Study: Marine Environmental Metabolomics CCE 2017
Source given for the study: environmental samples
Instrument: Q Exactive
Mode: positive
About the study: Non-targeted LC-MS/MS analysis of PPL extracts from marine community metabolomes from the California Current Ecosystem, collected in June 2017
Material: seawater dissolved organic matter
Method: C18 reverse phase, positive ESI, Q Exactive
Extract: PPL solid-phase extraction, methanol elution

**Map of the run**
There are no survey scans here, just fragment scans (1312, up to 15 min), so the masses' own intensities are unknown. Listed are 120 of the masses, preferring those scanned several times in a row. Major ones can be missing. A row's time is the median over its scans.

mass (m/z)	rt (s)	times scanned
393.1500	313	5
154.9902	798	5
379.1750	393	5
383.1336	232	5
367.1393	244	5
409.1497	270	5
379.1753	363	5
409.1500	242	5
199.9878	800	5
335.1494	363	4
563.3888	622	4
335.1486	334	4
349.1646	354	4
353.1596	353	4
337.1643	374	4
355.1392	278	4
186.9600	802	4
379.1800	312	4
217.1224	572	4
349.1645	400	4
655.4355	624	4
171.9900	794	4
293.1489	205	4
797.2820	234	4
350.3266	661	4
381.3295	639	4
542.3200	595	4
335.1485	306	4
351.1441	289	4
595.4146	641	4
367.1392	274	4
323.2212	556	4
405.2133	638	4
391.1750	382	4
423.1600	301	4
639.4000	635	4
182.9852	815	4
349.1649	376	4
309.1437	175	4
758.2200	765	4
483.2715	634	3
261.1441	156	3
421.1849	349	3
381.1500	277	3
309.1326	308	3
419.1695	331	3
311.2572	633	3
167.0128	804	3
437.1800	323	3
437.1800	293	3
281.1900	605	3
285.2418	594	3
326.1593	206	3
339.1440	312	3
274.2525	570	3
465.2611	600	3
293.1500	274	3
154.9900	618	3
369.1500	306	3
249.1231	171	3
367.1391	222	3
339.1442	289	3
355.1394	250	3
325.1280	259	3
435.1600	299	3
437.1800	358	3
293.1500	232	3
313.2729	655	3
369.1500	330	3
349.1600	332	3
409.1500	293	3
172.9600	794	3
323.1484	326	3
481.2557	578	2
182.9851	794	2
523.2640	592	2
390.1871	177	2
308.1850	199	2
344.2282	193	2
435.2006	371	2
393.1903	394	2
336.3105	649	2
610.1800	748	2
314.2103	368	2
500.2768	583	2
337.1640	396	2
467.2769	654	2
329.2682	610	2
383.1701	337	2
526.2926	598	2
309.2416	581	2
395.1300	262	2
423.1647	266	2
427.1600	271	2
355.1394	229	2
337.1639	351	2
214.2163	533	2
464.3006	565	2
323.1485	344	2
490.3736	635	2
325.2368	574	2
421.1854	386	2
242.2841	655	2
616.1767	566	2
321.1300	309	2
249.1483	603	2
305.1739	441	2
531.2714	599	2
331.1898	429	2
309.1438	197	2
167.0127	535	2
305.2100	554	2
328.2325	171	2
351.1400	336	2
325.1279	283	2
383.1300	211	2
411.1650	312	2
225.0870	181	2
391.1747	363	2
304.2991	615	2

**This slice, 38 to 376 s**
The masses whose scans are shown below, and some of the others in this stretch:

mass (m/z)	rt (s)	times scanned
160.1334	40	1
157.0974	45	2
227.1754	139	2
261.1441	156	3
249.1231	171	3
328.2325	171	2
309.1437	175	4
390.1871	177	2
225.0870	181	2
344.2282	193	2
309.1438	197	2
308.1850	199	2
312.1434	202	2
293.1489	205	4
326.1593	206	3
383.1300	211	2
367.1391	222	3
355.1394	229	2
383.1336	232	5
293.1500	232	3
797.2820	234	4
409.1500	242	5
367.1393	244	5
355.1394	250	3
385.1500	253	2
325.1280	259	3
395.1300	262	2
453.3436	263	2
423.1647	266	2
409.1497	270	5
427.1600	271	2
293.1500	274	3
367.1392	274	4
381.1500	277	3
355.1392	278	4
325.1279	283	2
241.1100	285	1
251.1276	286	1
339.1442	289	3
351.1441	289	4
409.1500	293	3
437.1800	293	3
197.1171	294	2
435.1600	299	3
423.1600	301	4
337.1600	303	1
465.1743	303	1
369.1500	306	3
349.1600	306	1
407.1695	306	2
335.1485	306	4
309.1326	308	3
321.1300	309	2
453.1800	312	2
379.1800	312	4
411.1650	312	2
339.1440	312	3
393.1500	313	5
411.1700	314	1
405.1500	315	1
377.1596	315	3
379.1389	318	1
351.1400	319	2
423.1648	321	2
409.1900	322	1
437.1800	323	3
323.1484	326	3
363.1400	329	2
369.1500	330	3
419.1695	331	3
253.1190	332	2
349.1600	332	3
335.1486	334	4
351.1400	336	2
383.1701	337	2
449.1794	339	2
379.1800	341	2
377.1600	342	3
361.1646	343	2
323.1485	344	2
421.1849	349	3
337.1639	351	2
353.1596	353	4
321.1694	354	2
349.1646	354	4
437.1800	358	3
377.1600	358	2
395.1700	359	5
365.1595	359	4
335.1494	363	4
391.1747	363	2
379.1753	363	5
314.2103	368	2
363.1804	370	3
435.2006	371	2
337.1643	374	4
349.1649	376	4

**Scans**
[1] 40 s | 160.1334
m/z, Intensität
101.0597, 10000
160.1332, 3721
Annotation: The ion is C8H18NO2+. This scan alone may not settle the call. Estimated probability 0.94.
Peak assignments:
  160.1332 precursor
  101.0597 C5H9O2+ (loss of C3H9N)

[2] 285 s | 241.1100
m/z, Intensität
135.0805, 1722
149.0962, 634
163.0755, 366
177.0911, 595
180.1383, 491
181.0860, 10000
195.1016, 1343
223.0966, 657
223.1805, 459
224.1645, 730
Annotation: By mass alone: 149.0962 C10H13O+, 135.0805 C9H11O+.

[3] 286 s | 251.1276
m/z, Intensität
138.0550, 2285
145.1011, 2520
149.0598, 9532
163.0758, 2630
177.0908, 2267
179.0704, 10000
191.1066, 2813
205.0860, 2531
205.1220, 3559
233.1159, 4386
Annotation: Precursor loses CH2O2 to 205.1220, C2H6O to 205.0860, C2H4O2 to 191.1066.

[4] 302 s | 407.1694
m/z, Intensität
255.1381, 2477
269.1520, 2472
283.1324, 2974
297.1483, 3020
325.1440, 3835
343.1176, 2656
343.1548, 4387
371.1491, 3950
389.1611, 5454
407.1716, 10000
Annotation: Ion C21H27O8+, likely [M+H]+ of C21H26O8; structure open. Estimated probability 0.86.
Peak assignments:
  407.1716 precursor
  371.1491 C21H23O6+ (loss of 2 H2O)
  343.1548 C20H23O5+ (loss of CH2O2 + H2O)
  343.1176 C19H19O6+
  325.1440 C20H21O4+
  297.1483 C19H21O3+ (loss of C2H6O5)
  283.1324 C18H19O3+ (loss of C3H8O5)
  255.1381 C17H19O2+ (loss of C4H8O6)

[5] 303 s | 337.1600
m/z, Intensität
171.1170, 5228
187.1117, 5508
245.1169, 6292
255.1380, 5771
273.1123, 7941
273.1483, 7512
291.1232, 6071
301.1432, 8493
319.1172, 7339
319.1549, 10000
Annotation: Reads as calcium adduct ion (CaC13H31NO4S+). Estimated probability 0.70.

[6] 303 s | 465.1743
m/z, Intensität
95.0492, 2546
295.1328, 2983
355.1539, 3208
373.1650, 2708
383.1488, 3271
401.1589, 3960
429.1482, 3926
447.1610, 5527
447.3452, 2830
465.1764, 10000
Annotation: The ion is C23H29O10+. This scan alone may not settle the call. Estimated probability 0.96.
Peak assignments:
  465.1764 precursor
  401.1589 C22H25O7+ (loss of CH2O2 + H2O)
  383.1488 C22H23O6+
  373.1650 C21H25O6+ (loss of C2H4O4)
  355.1539 C21H23O5+ (loss of C2H6O5)
  295.1328 C19H19O3+ (loss of C4H10O7)
  95.0492 C6H7O+

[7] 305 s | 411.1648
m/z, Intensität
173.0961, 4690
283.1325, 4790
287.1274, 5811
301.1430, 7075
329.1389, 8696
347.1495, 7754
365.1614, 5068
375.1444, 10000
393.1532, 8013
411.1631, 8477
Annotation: [M+H]+ of C20H26O9; probably Bruceine D, CC1=CC(=O)C(O)C2(C)C1CC1OC(=O)C(O)C3(O)C4(C)OCC13C2C(O)C4O or a near isomer. Estimated probability 0.70.
Peak assignments:
  411.1631 precursor
  393.1532 C20H25O8+ (loss of H2O)
  375.1444 C20H23O7+ (loss of 2 H2O)
  347.1495 C19H23O6+ (loss of CH2O2 + H2O)
  329.1389 C19H21O5+
  301.1430 C18H21O4+ (loss of C2H6O5)
  287.1274 C17H19O4+ (loss of C3H8O5)
  283.1325 C18H19O3+
  173.0961 C12H13O+

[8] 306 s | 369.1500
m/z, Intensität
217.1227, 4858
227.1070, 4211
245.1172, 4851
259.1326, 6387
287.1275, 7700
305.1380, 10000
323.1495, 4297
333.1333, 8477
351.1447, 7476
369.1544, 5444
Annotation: Not annotated.

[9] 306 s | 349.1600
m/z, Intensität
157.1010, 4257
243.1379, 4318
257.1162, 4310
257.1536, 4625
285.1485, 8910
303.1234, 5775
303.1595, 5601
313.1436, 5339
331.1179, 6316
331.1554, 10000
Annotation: No annotation.

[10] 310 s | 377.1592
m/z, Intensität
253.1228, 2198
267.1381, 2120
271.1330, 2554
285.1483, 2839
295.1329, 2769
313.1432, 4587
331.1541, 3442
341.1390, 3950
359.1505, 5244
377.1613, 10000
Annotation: Ion C20H25O7+, likely [M+H]+ of C20H24O7; structure open. Estimated probability 0.74.
Peak assignments:
  377.1613 precursor
  341.1390 C20H21O5+ (loss of 2 H2O)
  331.1541 C19H23O5+ (loss of CH2O2)
  313.1432 C19H21O4+ (loss of CH2O2 + H2O)
  295.1329 C19H19O3+
  285.1483 C18H21O3+ (loss of C2H4O4)
  271.1330 C17H19O3+ (loss of C3H6O4)
  267.1381 C18H19O2+ (loss of C2H6O5)
  253.1228 C17H17O2+ (loss of C3H8O5)
Ranked candidates for C20H24O7 [M+H]+:
  7% Ailanthone, C=C1C(O)C2(O)OCC34C(CC5C(C)=CC(=O)C(O)C5(C)C23)OC(=O)CC14
  5% CC1C(=O)OC2CC34C5CC(C(C)(C)C)C36CC(=O)OC6OC4(C(=O)O5)C21
  5% Shinjudilactone, CC1=CC(=O)C(O)C2(C)C1CC1OC(=O)CC3C(C)C4(O)C(=O)OCC13C42
  83% other

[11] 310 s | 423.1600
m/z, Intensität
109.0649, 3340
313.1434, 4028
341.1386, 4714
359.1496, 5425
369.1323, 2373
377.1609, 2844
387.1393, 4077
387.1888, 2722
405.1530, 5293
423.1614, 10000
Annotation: Reads as calcium adduct ion (CaC16H33NO7S+). This scan alone may not settle the call. Estimated probability 0.80.

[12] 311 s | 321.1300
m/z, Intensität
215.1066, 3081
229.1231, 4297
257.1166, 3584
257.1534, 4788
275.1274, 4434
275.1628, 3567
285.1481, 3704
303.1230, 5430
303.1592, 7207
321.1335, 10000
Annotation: No annotation.

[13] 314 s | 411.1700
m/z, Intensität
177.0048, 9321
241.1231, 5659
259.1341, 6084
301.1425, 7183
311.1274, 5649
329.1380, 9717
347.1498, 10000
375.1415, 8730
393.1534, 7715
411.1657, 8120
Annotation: Reads as calcium adduct ion (CaC14H33N3O6S+). Estimated probability 0.62.

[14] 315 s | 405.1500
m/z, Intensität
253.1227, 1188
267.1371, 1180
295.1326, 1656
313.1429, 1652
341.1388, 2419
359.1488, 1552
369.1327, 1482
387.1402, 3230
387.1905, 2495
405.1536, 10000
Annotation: Reads as metal adduct ion. Estimated probability 0.74.

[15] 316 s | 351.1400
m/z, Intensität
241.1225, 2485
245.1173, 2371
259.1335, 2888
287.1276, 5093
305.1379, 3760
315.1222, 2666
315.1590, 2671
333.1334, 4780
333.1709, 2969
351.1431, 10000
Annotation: Unassigned.

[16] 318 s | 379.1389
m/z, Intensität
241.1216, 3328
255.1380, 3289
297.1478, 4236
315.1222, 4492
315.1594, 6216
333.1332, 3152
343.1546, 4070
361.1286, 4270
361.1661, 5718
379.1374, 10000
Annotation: The ion is C19H23O8+. Estimated probability 0.98.
Peak assignments:
  379.1374 precursor
  361.1286 C19H21O7+ (loss of H2O)
  333.1332 C18H21O6+ (loss of CH2O2)
  315.1222 C18H19O5+ (loss of CH2O2 + H2O)
  255.1380 C17H19O2+ (loss of C2H4O6)
  241.1216 C16H17O2+ (loss of C3H6O6)

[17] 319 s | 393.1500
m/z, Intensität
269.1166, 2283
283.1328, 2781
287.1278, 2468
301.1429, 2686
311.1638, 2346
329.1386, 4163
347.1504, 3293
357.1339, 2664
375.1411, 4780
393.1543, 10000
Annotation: Reads as calcium adduct ion (CaC15H31NO6S+). Estimated probability 0.52.

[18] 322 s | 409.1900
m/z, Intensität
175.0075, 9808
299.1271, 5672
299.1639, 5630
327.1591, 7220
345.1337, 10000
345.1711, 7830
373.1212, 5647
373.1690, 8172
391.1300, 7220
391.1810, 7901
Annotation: Reads as calcium adduct ion (CaC17H36NO5Cl+). Estimated probability 0.67.

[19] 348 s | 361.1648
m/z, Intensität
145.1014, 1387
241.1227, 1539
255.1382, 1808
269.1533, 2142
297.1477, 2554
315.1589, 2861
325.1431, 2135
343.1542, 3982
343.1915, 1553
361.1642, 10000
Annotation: The ion is C20H25O6+. Estimated probability 1.00.
Peak assignments:
  361.1642 precursor
  343.1542 C20H23O5+ (loss of H2O)
  325.1431 C20H21O4+ (loss of 2 H2O)
  315.1589 C19H23O4+ (loss of CH2O2)
  297.1477 C19H21O3+ (loss of CH2O2 + H2O)
  269.1533 C18H21O2+ (loss of C2H4O4)
  255.1382 C17H19O2+ (loss of C3H6O4)
  241.1227 C16H17O2+ (loss of C4H8O4)

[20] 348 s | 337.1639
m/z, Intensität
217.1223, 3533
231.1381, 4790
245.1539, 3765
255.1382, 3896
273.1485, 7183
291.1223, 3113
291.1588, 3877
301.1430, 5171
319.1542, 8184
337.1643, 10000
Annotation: Ion C18H25O6+, likely [M+H]+ of C18H24O6; structure open. Estimated probability 0.94.
Peak assignments:
  337.1643 precursor
  319.1542 C18H23O5+ (loss of H2O)
  301.1430 C18H21O4+ (loss of 2 H2O)
  291.1588 C17H23O4+ (loss of CH2O2)
  291.1223 C16H19O5+ (loss of C2H6O)
  273.1485 C17H21O3+ (loss of CH2O2 + H2O)
  255.1382 C17H19O2+
  245.1539 C16H21O2+ (loss of C2H4O4)
  231.1381 C15H19O2+ (loss of C3H6O4)
  217.1223 C14H17O2+ (loss of C4H8O4)

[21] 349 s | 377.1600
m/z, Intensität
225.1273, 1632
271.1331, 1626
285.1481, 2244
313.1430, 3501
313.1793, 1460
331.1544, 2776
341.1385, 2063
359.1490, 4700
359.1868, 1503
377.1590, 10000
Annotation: The ion is C20H25O7+. Estimated probability 1.00.
Peak assignments:
  377.1590 precursor
  359.1490 C20H23O6+ (loss of H2O)
  341.1385 C20H21O5+ (loss of 2 H2O)
  331.1544 C19H23O5+ (loss of CH2O2)
  313.1430 C19H21O4+ (loss of CH2O2 + H2O)
  285.1481 C18H21O3+ (loss of C2H4O4)
  271.1331 C17H19O3+ (loss of C3H6O4)
  225.1273 C16H17O+ (loss of C4H8O6)

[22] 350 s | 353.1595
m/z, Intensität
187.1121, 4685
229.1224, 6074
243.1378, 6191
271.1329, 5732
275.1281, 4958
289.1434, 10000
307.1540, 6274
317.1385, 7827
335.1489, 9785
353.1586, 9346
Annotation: Ion C18H25O7+, likely [M+H]+ of C18H24O7; structure open. Estimated probability 0.88.
Peak assignments:
  353.1586 precursor
  335.1489 C18H23O6+ (loss of H2O)
  317.1385 C18H21O5+ (loss of 2 H2O)
  307.1540 C17H23O5+ (loss of CH2O2)
  289.1434 C17H21O4+ (loss of CH2O2 + H2O)
  275.1281 C16H19O4+ (loss of C2H6O3)
  271.1329 C17H19O3+
  243.1378 C16H19O2+ (loss of C2H6O5)
  229.1224 C15H17O2+ (loss of C3H8O5)
  187.1121 C13H15O+ (loss of C5H10O6)

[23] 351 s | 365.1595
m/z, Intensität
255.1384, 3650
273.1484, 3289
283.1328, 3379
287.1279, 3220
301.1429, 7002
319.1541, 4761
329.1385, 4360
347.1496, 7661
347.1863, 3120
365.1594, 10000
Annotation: Ion C19H25O7+, likely [M+H]+ of C19H24O7; structure open. Estimated probability 0.89.
Peak assignments:
  365.1594 precursor
  347.1496 C19H23O6+ (loss of H2O)
  329.1385 C19H21O5+ (loss of 2 H2O)
  319.1541 C18H23O5+ (loss of CH2O2)
  301.1429 C18H21O4+ (loss of CH2O2 + H2O)
  287.1279 C17H19O4+ (loss of C2H6O3)
  283.1328 C18H19O3+
  273.1484 C17H21O3+ (loss of C2H4O4)
  255.1384 C17H19O2+ (loss of C2H6O5)

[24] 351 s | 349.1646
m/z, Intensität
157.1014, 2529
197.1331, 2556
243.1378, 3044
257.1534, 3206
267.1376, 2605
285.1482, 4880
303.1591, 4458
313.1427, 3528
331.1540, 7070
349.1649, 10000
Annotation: The ion is C19H25O6+. Estimated probability 1.00.
Peak assignments:
  349.1649 precursor
  331.1540 C19H23O5+ (loss of H2O)
  313.1427 C19H21O4+ (loss of 2 H2O)
  303.1591 C18H23O4+ (loss of CH2O2)
  285.1482 C18H21O3+ (loss of CH2O2 + H2O)
  267.1376 C18H19O2+
  257.1534 C17H21O2+ (loss of C2H4O4)
  243.1378 C16H19O2+ (loss of C3H6O4)
  197.1331 C15H17+ (loss of C4H8O6)

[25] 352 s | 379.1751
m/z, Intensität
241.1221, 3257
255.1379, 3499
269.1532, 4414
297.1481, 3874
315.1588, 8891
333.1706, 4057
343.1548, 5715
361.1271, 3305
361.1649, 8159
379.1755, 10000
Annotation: Ion C20H27O7+, likely [M+H]+ of C20H26O7; structure open. Estimated probability 0.92.
Peak assignments:
  379.1755 precursor
  361.1649 C20H25O6+ (loss of H2O)
  343.1548 C20H23O5+ (loss of 2 H2O)
  333.1706 C19H25O5+ (loss of CH2O2)
  315.1588 C19H23O4+ (loss of CH2O2 + H2O)
  297.1481 C19H21O3+
  269.1532 C18H21O2+ (loss of C2H6O5)
  255.1379 C17H19O2+ (loss of C3H8O5)
  241.1221 C16H17O2+ (loss of C4H10O5)

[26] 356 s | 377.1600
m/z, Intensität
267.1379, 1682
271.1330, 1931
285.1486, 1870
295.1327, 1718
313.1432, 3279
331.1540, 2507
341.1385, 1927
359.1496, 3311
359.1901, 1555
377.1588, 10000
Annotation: The ion is C20H25O7+. Estimated probability 1.00.
Peak assignments:
  377.1588 precursor
  359.1496 C20H23O6+ (loss of H2O)
  341.1385 C20H21O5+ (loss of 2 H2O)
  331.1540 C19H23O5+ (loss of CH2O2)
  313.1432 C19H21O4+ (loss of CH2O2 + H2O)
  295.1327 C19H19O3+
  285.1486 C18H21O3+ (loss of C2H4O4)
  271.1330 C17H19O3+ (loss of C3H6O4)
  267.1379 C18H19O2+ (loss of C2H6O5)

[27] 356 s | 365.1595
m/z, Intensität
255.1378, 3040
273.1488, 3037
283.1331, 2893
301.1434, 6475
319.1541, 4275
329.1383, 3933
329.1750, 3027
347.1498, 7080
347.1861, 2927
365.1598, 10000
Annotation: Ion C19H25O7+, likely [M+H]+ of C19H24O7; structure open. Estimated probability 0.90.
Peak assignments:
  365.1598 precursor
  347.1498 C19H23O6+ (loss of H2O)
  329.1383 C19H21O5+ (loss of 2 H2O)
  319.1541 C18H23O5+ (loss of CH2O2)
  301.1434 C18H21O4+ (loss of CH2O2 + H2O)
  283.1331 C18H19O3+
  273.1488 C17H21O3+ (loss of C2H4O4)
  255.1378 C17H19O2+ (loss of C2H6O5)

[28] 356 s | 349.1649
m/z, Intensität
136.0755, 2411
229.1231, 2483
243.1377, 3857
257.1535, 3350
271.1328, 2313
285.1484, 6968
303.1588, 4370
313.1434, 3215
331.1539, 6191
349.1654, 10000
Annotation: The ion is C19H25O6+. Estimated probability 1.00.
Peak assignments:
  349.1654 precursor
  331.1539 C19H23O5+ (loss of H2O)
  313.1434 C19H21O4+ (loss of 2 H2O)
  303.1588 C18H23O4+ (loss of CH2O2)
  285.1484 C18H21O3+ (loss of CH2O2 + H2O)
  271.1328 C17H19O3+ (loss of C2H6O3)
  257.1535 C17H21O2+ (loss of C2H4O4)
  243.1377 C16H19O2+ (loss of C3H6O4)
  229.1231 C15H17O2+ (loss of C4H8O4)

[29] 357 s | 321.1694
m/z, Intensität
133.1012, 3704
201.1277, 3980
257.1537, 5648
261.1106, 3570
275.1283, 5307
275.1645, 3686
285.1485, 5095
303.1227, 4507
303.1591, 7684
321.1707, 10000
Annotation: Ion C18H25O5+, likely [M+H]+ of C18H24O5; structure open. Estimated probability 0.88.
Peak assignments:
  321.1707 precursor
  303.1591 C18H23O4+ (loss of H2O)
  285.1485 C18H21O3+ (loss of 2 H2O)
  275.1645 C17H23O3+ (loss of CH2O2)
  275.1283 C16H19O4+ (loss of C2H6O)
  257.1537 C17H21O2+ (loss of CH2O2 + H2O)
  201.1277 C14H17O+ (loss of C4H8O4)
  133.1012 C10H13+ (loss of C8H12O5)

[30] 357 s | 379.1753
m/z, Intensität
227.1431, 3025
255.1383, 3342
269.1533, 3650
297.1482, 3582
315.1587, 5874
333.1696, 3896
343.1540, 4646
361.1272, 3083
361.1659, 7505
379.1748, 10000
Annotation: Ion C20H27O7+, likely [M+H]+ of C20H26O7; structure open. Estimated probability 0.94.
Peak assignments:
  379.1748 precursor
  361.1659 C20H25O6+ (loss of H2O)
  343.1540 C20H23O5+ (loss of 2 H2O)
  333.1696 C19H25O5+ (loss of CH2O2)
  315.1587 C19H23O4+ (loss of CH2O2 + H2O)
  297.1482 C19H21O3+
  269.1533 C18H21O2+ (loss of C2H6O5)
  255.1383 C17H19O2+ (loss of C3H8O5)
  227.1431 C16H19O+ (loss of C4H8O6)

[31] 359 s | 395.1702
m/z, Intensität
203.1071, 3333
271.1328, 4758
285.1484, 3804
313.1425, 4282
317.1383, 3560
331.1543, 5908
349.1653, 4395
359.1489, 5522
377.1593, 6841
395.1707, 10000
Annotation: Ion C20H27O8+, likely [M+H]+ of C20H26O8; structure open. Estimated probability 0.89.
Peak assignments:
  395.1707 precursor
  377.1593 C20H25O7+ (loss of H2O)
  359.1489 C20H23O6+ (loss of 2 H2O)
  349.1653 C19H25O6+ (loss of CH2O2)
  331.1543 C19H23O5+ (loss of CH2O2 + H2O)
  317.1383 C18H21O5+ (loss of C2H6O3)
  313.1425 C19H21O4+
  285.1484 C18H21O3+ (loss of C2H6O5)
  271.1328 C17H19O3+ (loss of C3H8O5)
  203.1071 C13H15O2+ (loss of C7H12O6)

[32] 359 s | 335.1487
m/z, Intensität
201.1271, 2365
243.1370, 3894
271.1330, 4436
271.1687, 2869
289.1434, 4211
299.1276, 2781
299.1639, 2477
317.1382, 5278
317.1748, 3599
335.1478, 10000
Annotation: The ion is C18H23O6+. Estimated probability 1.00.
Peak assignments:
  335.1478 precursor
  317.1382 C18H21O5+ (loss of H2O)
  299.1276 C18H19O4+ (loss of 2 H2O)
  289.1434 C17H21O4+ (loss of CH2O2)
  271.1330 C17H19O3+ (loss of CH2O2 + H2O)
  201.1271 C14H17O+ (loss of C4H6O5)

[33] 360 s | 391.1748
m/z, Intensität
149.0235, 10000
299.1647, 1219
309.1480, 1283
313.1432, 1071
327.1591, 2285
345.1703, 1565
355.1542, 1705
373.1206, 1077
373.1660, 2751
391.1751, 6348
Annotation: The ion is C21H27O7+. Estimated probability 1.00.
Peak assignments:
  391.1751 precursor
  373.1660 C21H25O6+ (loss of H2O)
  355.1542 C21H23O5+ (loss of 2 H2O)
  345.1703 C20H25O5+ (loss of CH2O2)
  327.1591 C20H23O4+ (loss of CH2O2 + H2O)
  313.1432 C19H21O4+ (loss of C2H6O3)
  309.1480 C20H21O3+
  299.1647 C19H23O3+ (loss of C2H4O4)
  149.0235 C8H5O3+

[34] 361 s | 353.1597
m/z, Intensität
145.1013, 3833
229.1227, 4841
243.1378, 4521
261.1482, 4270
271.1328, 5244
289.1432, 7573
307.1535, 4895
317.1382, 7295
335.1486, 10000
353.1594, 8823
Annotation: Ion C18H25O7+, likely [M+H]+ of C18H24O7; structure open. Estimated probability 0.83.
Peak assignments:
  353.1594 precursor
  335.1486 C18H23O6+ (loss of H2O)
  317.1382 C18H21O5+ (loss of 2 H2O)
  307.1535 C17H23O5+ (loss of CH2O2)
  289.1432 C17H21O4+ (loss of CH2O2 + H2O)
  271.1328 C17H19O3+
  261.1482 C16H21O3+ (loss of C2H4O4)
  243.1378 C16H19O2+ (loss of C2H6O5)
  229.1227 C15H17O2+ (loss of C3H8O5)

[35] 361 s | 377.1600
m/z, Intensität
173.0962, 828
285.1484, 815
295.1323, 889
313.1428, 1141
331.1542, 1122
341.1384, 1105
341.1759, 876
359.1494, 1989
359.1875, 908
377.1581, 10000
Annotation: The ion is C20H25O7+. Estimated probability 1.00.
Peak assignments:
  377.1581 precursor
  359.1494 C20H23O6+ (loss of H2O)
  341.1384 C20H21O5+ (loss of 2 H2O)
  331.1542 C19H23O5+ (loss of CH2O2)
  313.1428 C19H21O4+ (loss of CH2O2 + H2O)
  295.1323 C19H19O3+
  285.1484 C18H21O3+ (loss of C2H4O4)
  173.0962 C12H13O+

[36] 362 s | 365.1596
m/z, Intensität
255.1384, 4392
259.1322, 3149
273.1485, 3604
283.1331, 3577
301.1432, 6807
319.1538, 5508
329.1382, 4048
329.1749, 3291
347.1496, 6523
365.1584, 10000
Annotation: Ion C19H25O7+, likely [M+H]+ of C19H24O7; structure open. Estimated probability 0.89.
Peak assignments:
  365.1584 precursor
  347.1496 C19H23O6+ (loss of H2O)
  329.1382 C19H21O5+ (loss of 2 H2O)
  319.1538 C18H23O5+ (loss of CH2O2)
  301.1432 C18H21O4+ (loss of CH2O2 + H2O)
  283.1331 C18H19O3+
  273.1485 C17H21O3+ (loss of C2H4O4)
  259.1322 C16H19O3+ (loss of C3H6O4)
  255.1384 C17H19O2+ (loss of C2H6O5)

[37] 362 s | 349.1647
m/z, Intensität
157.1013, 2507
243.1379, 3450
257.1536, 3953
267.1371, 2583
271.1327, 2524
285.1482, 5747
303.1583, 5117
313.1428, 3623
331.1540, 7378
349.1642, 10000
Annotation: The ion is C19H25O6+. Estimated probability 1.00.
Peak assignments:
  349.1642 precursor
  331.1540 C19H23O5+ (loss of H2O)
  313.1428 C19H21O4+ (loss of 2 H2O)
  303.1583 C18H23O4+ (loss of CH2O2)
  285.1482 C18H21O3+ (loss of CH2O2 + H2O)
  271.1327 C17H19O3+ (loss of C2H6O3)
  267.1371 C18H19O2+
  257.1536 C17H21O2+ (loss of C2H4O4)
  243.1379 C16H19O2+ (loss of C3H6O4)

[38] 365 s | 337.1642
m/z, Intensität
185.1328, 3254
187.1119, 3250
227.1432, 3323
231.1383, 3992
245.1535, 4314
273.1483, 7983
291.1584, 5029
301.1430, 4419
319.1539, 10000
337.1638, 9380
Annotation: Ion C18H25O6+, likely [M+H]+ of C18H24O6; structure open. Estimated probability 0.96.
Peak assignments:
  337.1638 precursor
  319.1539 C18H23O5+ (loss of H2O)
  301.1430 C18H21O4+ (loss of 2 H2O)
  291.1584 C17H23O4+ (loss of CH2O2)
  273.1483 C17H21O3+ (loss of CH2O2 + H2O)
  245.1535 C16H21O2+ (loss of C2H4O4)
  231.1383 C15H19O2+ (loss of C3H6O4)
  227.1432 C16H19O+ (loss of C2H6O5)
  187.1119 C13H15O+ (loss of C5H10O5)
  185.1328 C14H17+ (loss of C4H8O6)

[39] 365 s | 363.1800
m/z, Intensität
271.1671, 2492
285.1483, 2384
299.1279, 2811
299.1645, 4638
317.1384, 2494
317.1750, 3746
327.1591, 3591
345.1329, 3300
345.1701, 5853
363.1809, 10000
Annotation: The ion is C20H27O6+. Estimated probability 1.00.
Peak assignments:
  363.1809 precursor
  345.1701 C20H25O5+ (loss of H2O)
  327.1591 C20H23O4+ (loss of 2 H2O)
  317.1750 C19H25O4+ (loss of CH2O2)
  317.1384 C18H21O5+ (loss of C2H6O)
  299.1645 C19H23O3+ (loss of CH2O2 + H2O)
  299.1279 C18H19O4+
  285.1483 C18H21O3+ (loss of C2H6O3)

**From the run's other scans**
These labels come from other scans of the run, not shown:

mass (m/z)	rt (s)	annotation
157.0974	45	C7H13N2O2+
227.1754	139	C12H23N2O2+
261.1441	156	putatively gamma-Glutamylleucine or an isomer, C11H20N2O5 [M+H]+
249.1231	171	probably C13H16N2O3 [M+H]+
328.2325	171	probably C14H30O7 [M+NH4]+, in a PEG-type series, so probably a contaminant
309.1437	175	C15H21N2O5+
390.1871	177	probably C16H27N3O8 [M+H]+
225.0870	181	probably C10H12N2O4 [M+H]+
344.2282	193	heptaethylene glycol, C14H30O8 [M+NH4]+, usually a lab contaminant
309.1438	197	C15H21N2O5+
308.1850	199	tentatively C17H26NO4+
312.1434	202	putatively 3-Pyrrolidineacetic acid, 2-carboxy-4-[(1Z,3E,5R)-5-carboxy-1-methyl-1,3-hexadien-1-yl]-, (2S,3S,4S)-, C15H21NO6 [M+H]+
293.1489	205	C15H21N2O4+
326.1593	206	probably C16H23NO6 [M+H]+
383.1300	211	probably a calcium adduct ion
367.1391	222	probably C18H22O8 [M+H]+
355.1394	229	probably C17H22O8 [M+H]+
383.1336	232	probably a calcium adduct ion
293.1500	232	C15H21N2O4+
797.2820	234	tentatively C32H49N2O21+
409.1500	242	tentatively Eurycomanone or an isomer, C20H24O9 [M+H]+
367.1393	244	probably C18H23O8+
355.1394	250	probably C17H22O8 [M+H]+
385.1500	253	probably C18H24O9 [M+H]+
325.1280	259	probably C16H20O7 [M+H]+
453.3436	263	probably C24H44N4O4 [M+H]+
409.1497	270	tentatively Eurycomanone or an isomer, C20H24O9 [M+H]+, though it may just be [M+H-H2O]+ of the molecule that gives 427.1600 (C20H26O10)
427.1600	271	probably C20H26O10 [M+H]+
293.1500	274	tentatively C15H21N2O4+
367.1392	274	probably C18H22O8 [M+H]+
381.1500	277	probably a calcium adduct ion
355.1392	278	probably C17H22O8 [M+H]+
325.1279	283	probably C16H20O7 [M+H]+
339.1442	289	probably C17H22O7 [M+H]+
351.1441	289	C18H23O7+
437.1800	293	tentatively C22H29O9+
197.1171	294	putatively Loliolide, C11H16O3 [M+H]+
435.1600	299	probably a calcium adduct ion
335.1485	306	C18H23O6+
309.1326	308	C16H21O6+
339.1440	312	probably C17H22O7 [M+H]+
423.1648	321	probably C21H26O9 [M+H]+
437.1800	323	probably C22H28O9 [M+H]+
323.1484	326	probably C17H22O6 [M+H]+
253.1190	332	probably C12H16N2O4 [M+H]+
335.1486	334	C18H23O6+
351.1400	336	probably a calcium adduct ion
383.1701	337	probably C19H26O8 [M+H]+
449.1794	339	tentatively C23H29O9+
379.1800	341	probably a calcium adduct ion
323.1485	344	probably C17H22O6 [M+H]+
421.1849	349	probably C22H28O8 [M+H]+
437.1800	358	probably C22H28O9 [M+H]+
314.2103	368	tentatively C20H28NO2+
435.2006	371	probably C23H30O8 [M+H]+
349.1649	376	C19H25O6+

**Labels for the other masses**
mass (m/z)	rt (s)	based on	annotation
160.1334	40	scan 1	probably C8H18NO2+
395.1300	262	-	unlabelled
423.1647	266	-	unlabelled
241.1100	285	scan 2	unlabelled
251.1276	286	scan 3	unlabelled
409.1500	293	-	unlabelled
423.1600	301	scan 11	probably a calcium adduct ion
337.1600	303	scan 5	probably a calcium adduct ion
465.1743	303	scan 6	probably C23H29O10+
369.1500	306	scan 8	unlabelled
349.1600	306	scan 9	unlabelled
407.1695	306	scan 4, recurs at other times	probably C21H26O8 [M+H]+ (perhaps background, or a peak's tail)
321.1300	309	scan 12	unlabelled
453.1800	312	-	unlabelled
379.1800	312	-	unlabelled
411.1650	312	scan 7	likely Bruceine D or an isomer, C20H26O9 [M+H]+
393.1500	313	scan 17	probably a calcium adduct ion
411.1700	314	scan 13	probably a calcium adduct ion
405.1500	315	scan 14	probably a metal adduct ion
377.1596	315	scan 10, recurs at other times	probably C20H24O7 [M+H]+ (perhaps background, or a peak's tail)
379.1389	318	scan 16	C19H23O8+
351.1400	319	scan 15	unlabelled
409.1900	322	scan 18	probably a calcium adduct ion
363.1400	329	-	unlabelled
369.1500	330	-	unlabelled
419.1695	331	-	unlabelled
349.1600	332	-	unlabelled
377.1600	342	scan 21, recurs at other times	C20H25O7+ (perhaps background, or a peak's tail)
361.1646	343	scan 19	C20H25O6+
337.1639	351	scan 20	probably C18H24O6 [M+H]+
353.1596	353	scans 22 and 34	probably C18H24O7 [M+H]+
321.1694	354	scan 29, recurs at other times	probably C18H24O5 [M+H]+ (perhaps background, or a peak's tail)
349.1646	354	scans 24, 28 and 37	C19H25O6+
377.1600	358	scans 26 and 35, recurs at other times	C20H25O7+ (perhaps background, or a peak's tail)
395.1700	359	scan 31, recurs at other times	probably C20H26O8 [M+H]+ (perhaps background, or a peak's tail)
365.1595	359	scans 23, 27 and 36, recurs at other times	probably C19H24O7 [M+H]+ (perhaps background, or a peak's tail)
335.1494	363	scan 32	C18H23O6+
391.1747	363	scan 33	C21H27O7+
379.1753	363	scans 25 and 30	probably C20H26O7 [M+H]+
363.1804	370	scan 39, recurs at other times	C20H27O6+ (perhaps background, or a peak's tail)
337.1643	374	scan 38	probably C18H24O6 [M+H]+